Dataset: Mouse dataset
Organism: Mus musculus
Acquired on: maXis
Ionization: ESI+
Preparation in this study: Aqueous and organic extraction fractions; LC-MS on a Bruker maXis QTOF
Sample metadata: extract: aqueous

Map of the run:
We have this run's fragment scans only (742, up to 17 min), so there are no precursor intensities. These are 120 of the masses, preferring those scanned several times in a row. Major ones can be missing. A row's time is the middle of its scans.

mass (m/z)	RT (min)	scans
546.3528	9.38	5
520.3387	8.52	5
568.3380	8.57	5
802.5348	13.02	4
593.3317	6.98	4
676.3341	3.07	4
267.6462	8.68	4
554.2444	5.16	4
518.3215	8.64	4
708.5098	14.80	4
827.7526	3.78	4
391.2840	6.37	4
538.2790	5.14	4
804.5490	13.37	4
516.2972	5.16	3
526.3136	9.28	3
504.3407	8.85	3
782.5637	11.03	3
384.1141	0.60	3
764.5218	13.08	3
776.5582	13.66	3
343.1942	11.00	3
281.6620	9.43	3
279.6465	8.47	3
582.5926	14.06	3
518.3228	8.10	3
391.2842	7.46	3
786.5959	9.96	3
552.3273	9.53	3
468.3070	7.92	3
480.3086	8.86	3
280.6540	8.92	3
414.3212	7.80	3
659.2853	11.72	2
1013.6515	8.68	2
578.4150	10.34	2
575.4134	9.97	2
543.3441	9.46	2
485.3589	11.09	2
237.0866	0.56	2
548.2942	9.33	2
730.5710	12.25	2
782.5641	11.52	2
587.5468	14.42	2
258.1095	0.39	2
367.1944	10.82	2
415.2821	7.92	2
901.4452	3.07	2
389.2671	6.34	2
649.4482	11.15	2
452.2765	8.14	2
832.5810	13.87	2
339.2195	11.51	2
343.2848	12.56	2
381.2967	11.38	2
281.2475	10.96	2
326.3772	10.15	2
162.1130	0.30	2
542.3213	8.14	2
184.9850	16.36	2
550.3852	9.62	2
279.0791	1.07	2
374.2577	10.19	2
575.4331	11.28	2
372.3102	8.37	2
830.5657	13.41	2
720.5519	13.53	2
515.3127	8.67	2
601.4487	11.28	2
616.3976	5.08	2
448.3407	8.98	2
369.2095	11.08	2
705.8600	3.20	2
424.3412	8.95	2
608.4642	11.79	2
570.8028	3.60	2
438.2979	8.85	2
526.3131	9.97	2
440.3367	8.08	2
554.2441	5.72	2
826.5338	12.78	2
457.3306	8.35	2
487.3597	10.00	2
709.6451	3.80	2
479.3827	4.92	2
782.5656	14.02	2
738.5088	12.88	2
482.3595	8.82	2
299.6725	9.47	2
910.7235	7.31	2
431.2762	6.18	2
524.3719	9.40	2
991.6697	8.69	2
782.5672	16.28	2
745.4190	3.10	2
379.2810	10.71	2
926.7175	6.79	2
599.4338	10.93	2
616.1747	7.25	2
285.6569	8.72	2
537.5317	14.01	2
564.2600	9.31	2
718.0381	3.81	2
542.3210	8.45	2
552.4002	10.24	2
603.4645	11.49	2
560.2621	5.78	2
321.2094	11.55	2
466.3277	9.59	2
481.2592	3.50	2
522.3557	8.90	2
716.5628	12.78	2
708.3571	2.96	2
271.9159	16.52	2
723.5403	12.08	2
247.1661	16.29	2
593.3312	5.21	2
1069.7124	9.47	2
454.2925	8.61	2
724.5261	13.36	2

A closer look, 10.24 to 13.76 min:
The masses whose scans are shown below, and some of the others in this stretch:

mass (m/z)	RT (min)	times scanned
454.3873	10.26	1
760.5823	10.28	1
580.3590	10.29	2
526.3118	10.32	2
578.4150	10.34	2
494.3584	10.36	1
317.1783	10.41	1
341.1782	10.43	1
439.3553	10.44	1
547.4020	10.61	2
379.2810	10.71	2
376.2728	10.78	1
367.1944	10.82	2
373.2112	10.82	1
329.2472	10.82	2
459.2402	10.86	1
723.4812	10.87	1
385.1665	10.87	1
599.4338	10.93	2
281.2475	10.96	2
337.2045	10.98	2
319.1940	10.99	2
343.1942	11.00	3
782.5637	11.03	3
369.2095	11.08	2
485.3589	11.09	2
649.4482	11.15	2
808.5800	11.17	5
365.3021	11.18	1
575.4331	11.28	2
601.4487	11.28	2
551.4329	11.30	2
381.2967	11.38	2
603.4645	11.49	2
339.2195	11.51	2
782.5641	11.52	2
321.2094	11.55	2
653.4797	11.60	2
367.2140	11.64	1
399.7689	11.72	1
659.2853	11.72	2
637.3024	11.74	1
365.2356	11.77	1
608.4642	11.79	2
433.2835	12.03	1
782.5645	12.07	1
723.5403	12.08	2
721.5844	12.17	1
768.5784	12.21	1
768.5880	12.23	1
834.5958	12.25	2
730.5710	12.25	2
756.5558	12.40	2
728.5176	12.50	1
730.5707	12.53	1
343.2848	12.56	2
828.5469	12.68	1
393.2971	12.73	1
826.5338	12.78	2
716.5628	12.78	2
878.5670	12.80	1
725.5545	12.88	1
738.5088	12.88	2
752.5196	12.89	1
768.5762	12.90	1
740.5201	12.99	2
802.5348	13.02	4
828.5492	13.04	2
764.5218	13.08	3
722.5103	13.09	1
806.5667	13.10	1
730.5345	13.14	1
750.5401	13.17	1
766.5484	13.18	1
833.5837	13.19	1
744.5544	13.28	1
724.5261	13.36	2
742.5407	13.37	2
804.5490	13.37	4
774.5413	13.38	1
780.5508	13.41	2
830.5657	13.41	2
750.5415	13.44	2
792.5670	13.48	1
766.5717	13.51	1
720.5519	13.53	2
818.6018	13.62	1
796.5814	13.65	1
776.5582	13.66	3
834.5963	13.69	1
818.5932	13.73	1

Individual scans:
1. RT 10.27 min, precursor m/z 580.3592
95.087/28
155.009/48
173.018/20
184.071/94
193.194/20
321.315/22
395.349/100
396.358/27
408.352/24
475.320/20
Best ion formula, uncertain: C28H55NO9P+. (p = 0.79).
Peak formulas, by exact mass:
  m/z 155.009 C3H8O5P+
  m/z 193.194 C14H25+
  m/z 321.315 C22H41O+
  m/z 395.349 C25H47O3+

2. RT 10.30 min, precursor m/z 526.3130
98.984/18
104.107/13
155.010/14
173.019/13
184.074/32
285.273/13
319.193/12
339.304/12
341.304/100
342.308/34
A weak lead: LPS 18:0, C24H48NO9P, [M+H]+. (p = 0.55).
Peak formulas, by exact mass:
  m/z 98.984 H4O4P+
  m/z 104.107 C5H14NO+
  m/z 155.010 C3H8O5P+
  m/z 173.019 C3H10O6P+
  m/z 341.304 C21H41O3+

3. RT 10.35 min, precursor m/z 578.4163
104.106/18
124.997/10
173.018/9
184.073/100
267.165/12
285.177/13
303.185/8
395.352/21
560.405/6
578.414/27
Lipid: LPC 22:1 (C30H60NO7P, [M+H]+).
Peak formulas, by exact mass:
  m/z 104.106 C5H14NO+
  m/z 395.352 C25H47O3+
  m/z 560.405 C30H59NO6P+
  m/z 578.414 precursor

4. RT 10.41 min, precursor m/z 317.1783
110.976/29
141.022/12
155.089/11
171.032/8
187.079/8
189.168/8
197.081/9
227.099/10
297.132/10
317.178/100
Not annotated.

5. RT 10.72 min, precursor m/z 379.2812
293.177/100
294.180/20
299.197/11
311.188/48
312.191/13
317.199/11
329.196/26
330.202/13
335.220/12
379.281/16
Best ion formula, uncertain: C23H39O4+. A better scan would help confirm this.

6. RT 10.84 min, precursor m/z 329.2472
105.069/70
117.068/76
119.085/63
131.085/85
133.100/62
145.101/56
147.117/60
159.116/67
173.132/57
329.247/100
Tentative: FA 22:6 (C22H32O2, [M+H]+).
Peak formulas, by exact mass:
  m/z 105.069 C8H9+
  m/z 117.068 C9H9+
  m/z 119.085 C9H11+
  m/z 131.085 C10H11+
  m/z 133.100 C10H13+
  m/z 145.101 C11H13+
  m/z 147.117 C11H15+
  m/z 159.116 C12H15+
  m/z 173.132 C13H17+
  m/z 329.247 precursor

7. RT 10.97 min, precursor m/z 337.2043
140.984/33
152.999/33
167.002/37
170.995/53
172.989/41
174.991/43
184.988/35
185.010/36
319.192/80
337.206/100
Mass differences fit H2O to 319.192.

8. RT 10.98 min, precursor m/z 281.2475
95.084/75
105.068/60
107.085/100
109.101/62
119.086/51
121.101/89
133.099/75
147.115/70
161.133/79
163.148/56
Composition C18H33O2+; not identified further. (p = 1.00). Likely class: Fatty Acyls.
Peak formulas, by exact mass:
  m/z 95.084 C7H11+
  m/z 107.085 C8H11+
  m/z 109.101 C8H13+
  m/z 119.086 C9H11+
  m/z 121.101 C9H13+
  m/z 147.115 C11H15+
  m/z 163.148 C12H19+

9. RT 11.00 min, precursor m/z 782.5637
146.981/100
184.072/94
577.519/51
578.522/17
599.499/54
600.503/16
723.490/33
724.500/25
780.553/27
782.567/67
Composition C42H82NNaO8P+; not identified further. (p = 1.00). Likely class: Glycerophospholipids.
Peak formulas, by exact mass:
  m/z 146.981 C2H5NaO4P+
  m/z 723.490 C39H73NaO8P+
  m/z 782.567 precursor

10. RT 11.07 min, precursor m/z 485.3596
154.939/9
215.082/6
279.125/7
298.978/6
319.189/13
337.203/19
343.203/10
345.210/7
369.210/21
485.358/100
Tentative formulas, best first: C26H49N2O6+ 0.17.

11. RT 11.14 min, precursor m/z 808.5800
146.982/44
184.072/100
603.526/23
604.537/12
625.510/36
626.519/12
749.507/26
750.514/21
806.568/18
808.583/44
Best ion formula, uncertain: C44H84NNaO8P+. (p = 0.76). Likely class: Glycerophospholipids.
Peak formulas, by exact mass:
  m/z 146.982 C2H5NaO4P+
  m/z 626.519 C35H74NNaO4P+
  m/z 749.507 C41H75NaO8P+
  m/z 750.514 C41H76NaO8P+•
  m/z 808.583 precursor

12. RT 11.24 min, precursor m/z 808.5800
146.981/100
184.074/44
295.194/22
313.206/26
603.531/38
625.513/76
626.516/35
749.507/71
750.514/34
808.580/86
Composition C44H84NNaO8P+; not identified further. (p = 0.95). Likely class: Glycerophospholipids.
Peak formulas, by exact mass:
  m/z 146.981 C2H5NaO4P+
  m/z 749.507 C41H75NaO8P+
  m/z 750.514 C41H76NaO8P+•
  m/z 808.580 precursor

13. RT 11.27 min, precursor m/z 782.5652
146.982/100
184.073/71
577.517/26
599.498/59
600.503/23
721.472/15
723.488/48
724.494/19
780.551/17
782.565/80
Lipid PC 34:1 (C42H82NO8P, [M+Na]+); chains and positions are not fixed. (p = 0.91).
Peak formulas, by exact mass:
  m/z 146.982 C2H5NaO4P+
  m/z 723.488 C39H73NaO8P+
  m/z 782.565 precursor

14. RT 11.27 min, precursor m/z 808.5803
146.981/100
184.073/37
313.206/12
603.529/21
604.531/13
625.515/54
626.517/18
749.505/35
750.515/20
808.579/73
Likely the lipid PC 36:2 (C44H84NO8P, [M+Na]+). A better scan would help confirm this. (p = 0.70).
Peak formulas, by exact mass:
  m/z 146.981 C2H5NaO4P+
  m/z 749.505 C41H75NaO8P+
  m/z 750.515 C41H76NaO8P+•
  m/z 808.579 precursor

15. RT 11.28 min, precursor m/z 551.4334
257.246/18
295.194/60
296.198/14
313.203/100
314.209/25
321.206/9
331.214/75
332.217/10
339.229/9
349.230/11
No confident match or formula.

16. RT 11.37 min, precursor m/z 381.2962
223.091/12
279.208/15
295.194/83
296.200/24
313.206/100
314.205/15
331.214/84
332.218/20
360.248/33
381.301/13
No annotation.

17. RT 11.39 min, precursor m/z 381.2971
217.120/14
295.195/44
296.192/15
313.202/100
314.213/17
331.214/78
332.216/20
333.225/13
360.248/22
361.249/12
Unassigned.

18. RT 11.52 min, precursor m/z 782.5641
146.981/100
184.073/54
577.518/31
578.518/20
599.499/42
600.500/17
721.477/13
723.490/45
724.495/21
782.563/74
Likely the lipid PC 34:1 (C42H82NO8P, [M+Na]+). (p = 0.85).
Peak formulas, by exact mass:
  m/z 146.981 C2H5NaO4P+
  m/z 723.490 C39H73NaO8P+
  m/z 782.563 precursor

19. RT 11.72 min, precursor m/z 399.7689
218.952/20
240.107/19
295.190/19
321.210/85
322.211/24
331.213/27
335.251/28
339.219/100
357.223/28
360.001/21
Unassigned.

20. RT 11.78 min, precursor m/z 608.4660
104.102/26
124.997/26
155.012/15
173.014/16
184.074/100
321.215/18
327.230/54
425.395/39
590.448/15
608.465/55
C32H67NO7P+; most likely C32H66NO7P as [M+H]+. No structure assigned.

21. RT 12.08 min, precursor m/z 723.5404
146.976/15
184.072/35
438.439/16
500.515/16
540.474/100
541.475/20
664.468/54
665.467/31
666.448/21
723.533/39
Likely the lipid SM 34:2;O2 (C39H77N2O6P, [M+Na]+). (p = 0.76).
Peak formulas, by exact mass:
  m/z 664.468 C36H68NNaO6P+
  m/z 723.533 precursor

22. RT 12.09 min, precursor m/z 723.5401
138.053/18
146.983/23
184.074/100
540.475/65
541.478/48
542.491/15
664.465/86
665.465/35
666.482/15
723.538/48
Best ion formula, uncertain: C39H77N2NaO6P+. (p = 0.76).
Peak formulas, by exact mass:
  m/z 138.053 C7H8NO2+
  m/z 146.983 C4H4O4P+
  m/z 664.465 C36H68NNaO6P+
  m/z 666.482 C36H70NNaO6P+
  m/z 723.538 precursor

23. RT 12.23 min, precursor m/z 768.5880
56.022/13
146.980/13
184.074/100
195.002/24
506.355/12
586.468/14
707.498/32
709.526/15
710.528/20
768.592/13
Best ion formula, uncertain: C44H83NO7P+.

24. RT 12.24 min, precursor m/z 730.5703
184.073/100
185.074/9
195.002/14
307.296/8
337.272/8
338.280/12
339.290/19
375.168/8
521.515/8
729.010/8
Best ion formula, uncertain: C41H81NO7P+. (p = 0.60).
Peak formulas, by exact mass:
  m/z 307.296 C21H39O+
  m/z 337.272 C21H37O3+
  m/z 339.290 C21H39O3+

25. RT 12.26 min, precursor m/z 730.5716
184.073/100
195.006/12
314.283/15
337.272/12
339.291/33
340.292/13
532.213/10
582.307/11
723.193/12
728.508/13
Best ion formula, uncertain: C41H81NO7P+. (p = 0.68). Likely class: Glycerophospholipids.
Peak formulas, by exact mass:
  m/z 314.283 C22H36N+
  m/z 337.272 C21H37O3+
  m/z 339.291 C24H37N+•

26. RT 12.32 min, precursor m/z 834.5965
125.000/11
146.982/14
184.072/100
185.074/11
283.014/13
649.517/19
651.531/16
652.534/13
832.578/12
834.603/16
C48H85NO8P+; most likely C48H84NO8P as [M+H]+. No structure assigned. (p = 0.86). Likely class: Glycerophospholipids.
Peak formulas, by exact mass:
  m/z 125.000 C2H6O4P+
  m/z 146.982 C4H4O4P+
  m/z 283.014 C15H8O4P+
  m/z 834.603 precursor

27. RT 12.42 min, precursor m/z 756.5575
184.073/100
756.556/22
C42H79NO8P+; most likely C42H78NO8P as [M+H]+. No structure assigned. (p = 0.94) Likely class: Glycerophospholipids.

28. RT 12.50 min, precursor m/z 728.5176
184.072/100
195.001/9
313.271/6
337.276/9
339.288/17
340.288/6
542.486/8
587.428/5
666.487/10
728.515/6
Level 3: PC 32:3 | C40H74NO8P | [M+H]+. Sum composition; the individual chains are not resolved.
Peak formulas, by exact mass:
  m/z 313.271 C19H37O3+
  m/z 339.288 C21H39O3+
  m/z 728.515 precursor

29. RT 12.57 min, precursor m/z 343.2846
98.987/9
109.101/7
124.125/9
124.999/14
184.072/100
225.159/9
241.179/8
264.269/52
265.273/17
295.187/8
By mass alone: 109.101 C8H13+.

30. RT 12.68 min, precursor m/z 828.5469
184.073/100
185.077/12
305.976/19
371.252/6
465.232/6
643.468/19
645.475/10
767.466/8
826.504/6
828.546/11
Likely the lipid PC 40:9 (C48H78NO8P, [M+H]+). A better scan would help confirm this. (p = 0.80).
Peak formulas, by exact mass:
  m/z 371.252 C17H40O6P+
  m/z 828.546 precursor

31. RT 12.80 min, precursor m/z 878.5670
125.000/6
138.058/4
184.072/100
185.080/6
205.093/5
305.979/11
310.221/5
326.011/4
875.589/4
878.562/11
Fragments are those of a phosphatidylcholine. Mass fits PC 44:12, C52H80NO8P, as [M+H]+. Sum composition; the individual chains are not resolved.
Peak formulas, by exact mass:
  m/z 125.000 C2H6O4P+
  m/z 185.080 C9H13O4+
  m/z 878.562 precursor

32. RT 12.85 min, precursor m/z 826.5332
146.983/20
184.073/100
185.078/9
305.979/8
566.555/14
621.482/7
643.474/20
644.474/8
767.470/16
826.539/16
Composition C46H78NNaO8P+; not identified further. (p = 0.96). Likely class: Glycerophospholipids. A better scan would help confirm this.
Peak formulas, by exact mass:
  m/z 146.983 C4H4O4P+
  m/z 826.539 precursor

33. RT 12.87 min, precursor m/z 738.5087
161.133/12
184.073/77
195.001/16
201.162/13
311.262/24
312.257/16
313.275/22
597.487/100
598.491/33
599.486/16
Best ion formula, uncertain: C41H73NO8P+. (p = 0.88). Likely class: Glycerophospholipids.
Peak formulas, by exact mass:
  m/z 161.133 C12H17+
  m/z 201.162 C15H21+
  m/z 313.275 C22H35N+•
  m/z 597.487 C39H65O4+

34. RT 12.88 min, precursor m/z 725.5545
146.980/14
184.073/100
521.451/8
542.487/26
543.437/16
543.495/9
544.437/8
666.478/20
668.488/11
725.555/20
A weak lead: SM 36:4;O2, C41H77N2O6P, [M+H]+. (p = 0.66).
Peak formulas, by exact mass:
  m/z 666.478 C38H69NO6P+
  m/z 668.488 C37H69N2O6P+•
  m/z 725.555 precursor

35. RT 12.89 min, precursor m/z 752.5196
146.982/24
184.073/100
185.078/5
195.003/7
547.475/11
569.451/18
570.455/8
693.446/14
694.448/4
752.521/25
Best ion formula, uncertain: C42H75NO8P+. (p = 0.50).
Peak formulas, by exact mass:
  m/z 195.003 C5H8O6P+
  m/z 693.446 C39H66O8P+
  m/z 752.521 precursor

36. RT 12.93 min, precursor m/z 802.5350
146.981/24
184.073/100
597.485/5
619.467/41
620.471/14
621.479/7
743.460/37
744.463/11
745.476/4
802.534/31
Composition C44H78NNaO8P+; not identified further. (p = 0.94). Likely class: Glycerophospholipids.
Peak formulas, by exact mass:
  m/z 146.981 C2H5NaO4P+
  m/z 743.460 C41H69NaO8P+
  m/z 745.476 C41H71NaO8P+
  m/z 802.534 precursor

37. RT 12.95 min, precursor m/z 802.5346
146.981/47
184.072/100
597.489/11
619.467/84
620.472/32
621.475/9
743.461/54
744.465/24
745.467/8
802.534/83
Composition C44H78NNaO8P+; not identified further. (p = 0.94).
Peak formulas, by exact mass:
  m/z 146.981 C2H5NaO4P+
  m/z 743.461 C41H69NaO8P+
  m/z 802.534 precursor

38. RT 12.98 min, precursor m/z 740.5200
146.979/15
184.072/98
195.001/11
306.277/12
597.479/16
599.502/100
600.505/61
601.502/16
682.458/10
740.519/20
Composition C41H75NO8P+; not identified further. (p = 0.98). Likely class: Glycerophospholipids.
Peak formulas, by exact mass:
  m/z 306.277 C20H36NO+
  m/z 599.502 C39H67O4+
  m/z 600.505 C35H71NO4P+
  m/z 740.519 precursor

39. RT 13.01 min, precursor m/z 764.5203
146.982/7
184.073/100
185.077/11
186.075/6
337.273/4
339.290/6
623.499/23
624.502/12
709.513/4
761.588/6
Composition C43H75NO8P+; not identified further. (p = 0.99).
Peak formulas, by exact mass:
  m/z 337.273 C21H37O3+
  m/z 623.499 C41H67O4+
  m/z 709.513 C41H74O7P+

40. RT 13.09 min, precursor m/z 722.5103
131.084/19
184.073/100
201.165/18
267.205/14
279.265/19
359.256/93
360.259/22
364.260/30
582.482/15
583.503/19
Composition C41H73NO7P+; not identified further. (p = 0.99). Likely class: Glycerophospholipids.
Peak formulas, by exact mass:
  m/z 131.084 C10H11+
  m/z 267.205 C13H32O3P+
  m/z 279.265 C19H35O+
  m/z 359.256 C23H35O3+
  m/z 583.503 C39H67O3+

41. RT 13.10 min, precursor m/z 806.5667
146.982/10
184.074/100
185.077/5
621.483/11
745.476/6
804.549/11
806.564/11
C46H81NO8P+; most likely C46H80NO8P as [M+H]+. No structure assigned. (p = 0.94) Likely class: Glycerophospholipids.

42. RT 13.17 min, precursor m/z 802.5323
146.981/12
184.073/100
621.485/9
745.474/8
Composition C44H78NNaO8P+; not identified further. (p = 0.94). Likely class: Glycerophospholipids.
Peak formulas, by exact mass:
  m/z 146.981 C2H5NaO4P+
  m/z 745.474 C41H71NaO8P+

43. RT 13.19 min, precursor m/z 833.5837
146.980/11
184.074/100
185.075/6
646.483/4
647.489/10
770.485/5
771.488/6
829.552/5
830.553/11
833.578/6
Best ion formula, uncertain: C47H82N2O8P+.

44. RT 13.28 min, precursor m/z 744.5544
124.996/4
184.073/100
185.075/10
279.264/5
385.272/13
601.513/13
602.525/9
Composition C41H79NO8P+; not identified further. (p = 0.99). Likely class: Glycerophospholipids.
Peak formulas, by exact mass:
  m/z 601.513 C39H69O4+
  m/z 602.525 C35H73NO4P+

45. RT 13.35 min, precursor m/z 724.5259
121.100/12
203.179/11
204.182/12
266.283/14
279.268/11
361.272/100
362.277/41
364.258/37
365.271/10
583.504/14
Composition C41H75NO7P+; not identified further. (p = 0.99). Likely class: Glycerophospholipids.
Peak formulas, by exact mass:
  m/z 121.100 C9H13+
  m/z 203.179 C15H23+
  m/z 266.283 C18H36N+
  m/z 279.268 C19H35O+
  m/z 361.272 C23H37O3+
  m/z 364.258 C18H39NO4P+
  m/z 365.271 C25H35NO+•
  m/z 583.504 C39H67O3+

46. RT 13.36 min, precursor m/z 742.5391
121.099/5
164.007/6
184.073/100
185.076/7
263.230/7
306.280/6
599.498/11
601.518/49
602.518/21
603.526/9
Composition C41H77NO8P+; not identified further. (p = 0.99). Likely class: Glycerophospholipids.
Peak formulas, by exact mass:
  m/z 306.280 C20H36NO+
  m/z 599.498 C39H67O4+
  m/z 601.518 C39H69O4+

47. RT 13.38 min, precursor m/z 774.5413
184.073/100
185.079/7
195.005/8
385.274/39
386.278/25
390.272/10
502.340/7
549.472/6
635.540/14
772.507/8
C45H77NO7P+; most likely C45H76NO7P as [M+H]+. No structure assigned. (p = 0.73). Likely class: Glycerophospholipids.
Peak formulas, by exact mass:
  m/z 195.005 C5H8O6P+
  m/z 386.278 C21H41NO3P+
  m/z 390.272 C20H41NO4P+
  m/z 502.340 C30H49NO3P+
  m/z 635.540 C43H71O3+

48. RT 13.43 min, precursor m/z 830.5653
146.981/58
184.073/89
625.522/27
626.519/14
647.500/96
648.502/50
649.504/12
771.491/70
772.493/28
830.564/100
Best ion formula, uncertain: C46H82NNaO8P+. (p = 0.78). Likely class: Glycerophospholipids.
Peak formulas, by exact mass:
  m/z 146.981 C2H5NaO4P+
  m/z 648.502 C37H72NNaO4P+
  m/z 771.491 C43H73NaO8P+
  m/z 830.564 precursor

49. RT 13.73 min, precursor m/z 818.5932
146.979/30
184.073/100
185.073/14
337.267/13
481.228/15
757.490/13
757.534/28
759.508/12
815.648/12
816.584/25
A weak lead: PC 36:2;O2, C44H84NO10P, [M+H]+. A better scan would help confirm this. (p = 0.54).
Peak formulas, by exact mass:
  m/z 146.979 C3HNO6+•
  m/z 757.534 C42H78O9P+
  m/z 759.508 C41H76O10P+

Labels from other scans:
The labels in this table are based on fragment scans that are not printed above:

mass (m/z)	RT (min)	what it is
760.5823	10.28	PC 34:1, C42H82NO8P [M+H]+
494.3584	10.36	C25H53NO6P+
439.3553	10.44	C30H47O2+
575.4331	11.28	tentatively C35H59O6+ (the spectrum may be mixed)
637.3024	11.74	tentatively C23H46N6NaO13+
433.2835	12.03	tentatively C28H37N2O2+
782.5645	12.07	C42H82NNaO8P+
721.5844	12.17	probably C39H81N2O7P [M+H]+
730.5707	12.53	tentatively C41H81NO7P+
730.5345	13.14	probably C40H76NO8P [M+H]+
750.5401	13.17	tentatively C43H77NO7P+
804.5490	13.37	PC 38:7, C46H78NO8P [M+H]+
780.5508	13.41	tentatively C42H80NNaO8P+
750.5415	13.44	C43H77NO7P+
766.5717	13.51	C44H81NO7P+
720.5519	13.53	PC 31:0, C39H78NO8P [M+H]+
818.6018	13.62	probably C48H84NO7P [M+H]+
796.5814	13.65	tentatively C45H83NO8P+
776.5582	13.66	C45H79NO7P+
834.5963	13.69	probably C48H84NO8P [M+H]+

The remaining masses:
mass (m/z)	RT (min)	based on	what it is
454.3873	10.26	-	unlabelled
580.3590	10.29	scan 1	tentatively C28H55NO9P+
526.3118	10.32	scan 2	tentatively LPS 18:0, C24H48NO9P [M+H]+
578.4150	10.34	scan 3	LPC 22:1, C30H60NO7P [M+H]+
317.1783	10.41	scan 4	unlabelled
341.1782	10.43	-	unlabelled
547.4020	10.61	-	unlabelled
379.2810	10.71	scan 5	tentatively C23H39O4+
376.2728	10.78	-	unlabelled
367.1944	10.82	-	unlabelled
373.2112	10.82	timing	probably [M+2Na-H]+ of the molecule that gives 329.2472 (tentatively FA 22:6 or an isomer)
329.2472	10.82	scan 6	tentatively FA 22:6 or an isomer, C22H32O2 [M+H]+
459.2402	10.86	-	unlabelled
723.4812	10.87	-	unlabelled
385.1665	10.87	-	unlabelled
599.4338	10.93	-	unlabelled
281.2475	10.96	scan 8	C18H33O2+
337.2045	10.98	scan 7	unlabelled
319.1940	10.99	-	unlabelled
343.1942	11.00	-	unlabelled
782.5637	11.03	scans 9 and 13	PC 34:1, C42H82NO8P [M+Na]+
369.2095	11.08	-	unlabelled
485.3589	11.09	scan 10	unlabelled
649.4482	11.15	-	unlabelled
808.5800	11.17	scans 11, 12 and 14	likely PC 36:2, C44H84NO8P [M+Na]+
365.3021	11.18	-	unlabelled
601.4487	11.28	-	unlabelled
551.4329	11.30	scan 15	unlabelled
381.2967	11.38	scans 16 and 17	unlabelled
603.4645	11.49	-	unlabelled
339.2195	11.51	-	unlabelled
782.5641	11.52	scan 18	likely PC 34:1, C42H82NO8P [M+Na]+
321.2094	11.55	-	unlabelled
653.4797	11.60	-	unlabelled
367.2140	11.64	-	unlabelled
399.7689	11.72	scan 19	unlabelled
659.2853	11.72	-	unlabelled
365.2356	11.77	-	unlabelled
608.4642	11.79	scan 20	probably C32H66NO7P [M+H]+
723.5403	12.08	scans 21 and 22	likely SM 34:2;O2, C39H77N2O6P [M+Na]+
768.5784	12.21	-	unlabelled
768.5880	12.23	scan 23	tentatively C44H83NO7P+
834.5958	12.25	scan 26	probably C48H84NO8P [M+H]+
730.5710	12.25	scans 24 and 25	tentatively C41H81NO7P+
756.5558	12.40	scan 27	probably C42H78NO8P [M+H]+
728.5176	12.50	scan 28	PC 32:3, C40H74NO8P [M+H]+
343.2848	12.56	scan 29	unlabelled
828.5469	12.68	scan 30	likely PC 40:9, C48H78NO8P [M+H]+
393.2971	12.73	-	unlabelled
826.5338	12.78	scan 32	probably C46H78NNaO8P+
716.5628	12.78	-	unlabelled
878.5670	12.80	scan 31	PC 44:12, C52H80NO8P [M+H]+
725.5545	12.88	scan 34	tentatively SM 36:4;O2, C41H77N2O6P [M+H]+
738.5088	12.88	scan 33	tentatively C41H73NO8P+
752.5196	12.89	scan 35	tentatively C42H75NO8P+
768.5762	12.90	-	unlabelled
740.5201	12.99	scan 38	C41H75NO8P+
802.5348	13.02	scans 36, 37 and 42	C44H78NNaO8P+
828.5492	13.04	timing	probably [M+Na]+ of the molecule that gives 806.5667 (C46H80NO8P)
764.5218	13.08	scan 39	C43H75NO8P+
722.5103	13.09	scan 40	C41H73NO7P+
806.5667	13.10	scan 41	probably C46H80NO8P [M+H]+
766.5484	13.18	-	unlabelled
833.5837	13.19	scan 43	tentatively C47H82N2O8P+
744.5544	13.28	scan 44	C41H79NO8P+
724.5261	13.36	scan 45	C41H75NO7P+
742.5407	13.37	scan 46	C41H77NO8P+
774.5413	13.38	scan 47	probably C45H76NO7P [M+H]+
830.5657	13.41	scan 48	tentatively C46H82NNaO8P+
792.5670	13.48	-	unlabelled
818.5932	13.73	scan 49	tentatively PC 36:2;O2, C44H84NO10P [M+H]+

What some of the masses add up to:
- At 10.82 min, 2 masses probably come from one molecule, tentatively FA 22:6 or an isomer (C22H32O2): 329.2472 [M+H]+ and 373.2112 [M+2Na-H]+.
- At 13.10 min, 2 masses probably come from one molecule, C46H80NO8P: 806.5667 [M+H]+ and 828.5492 [M+Na]+.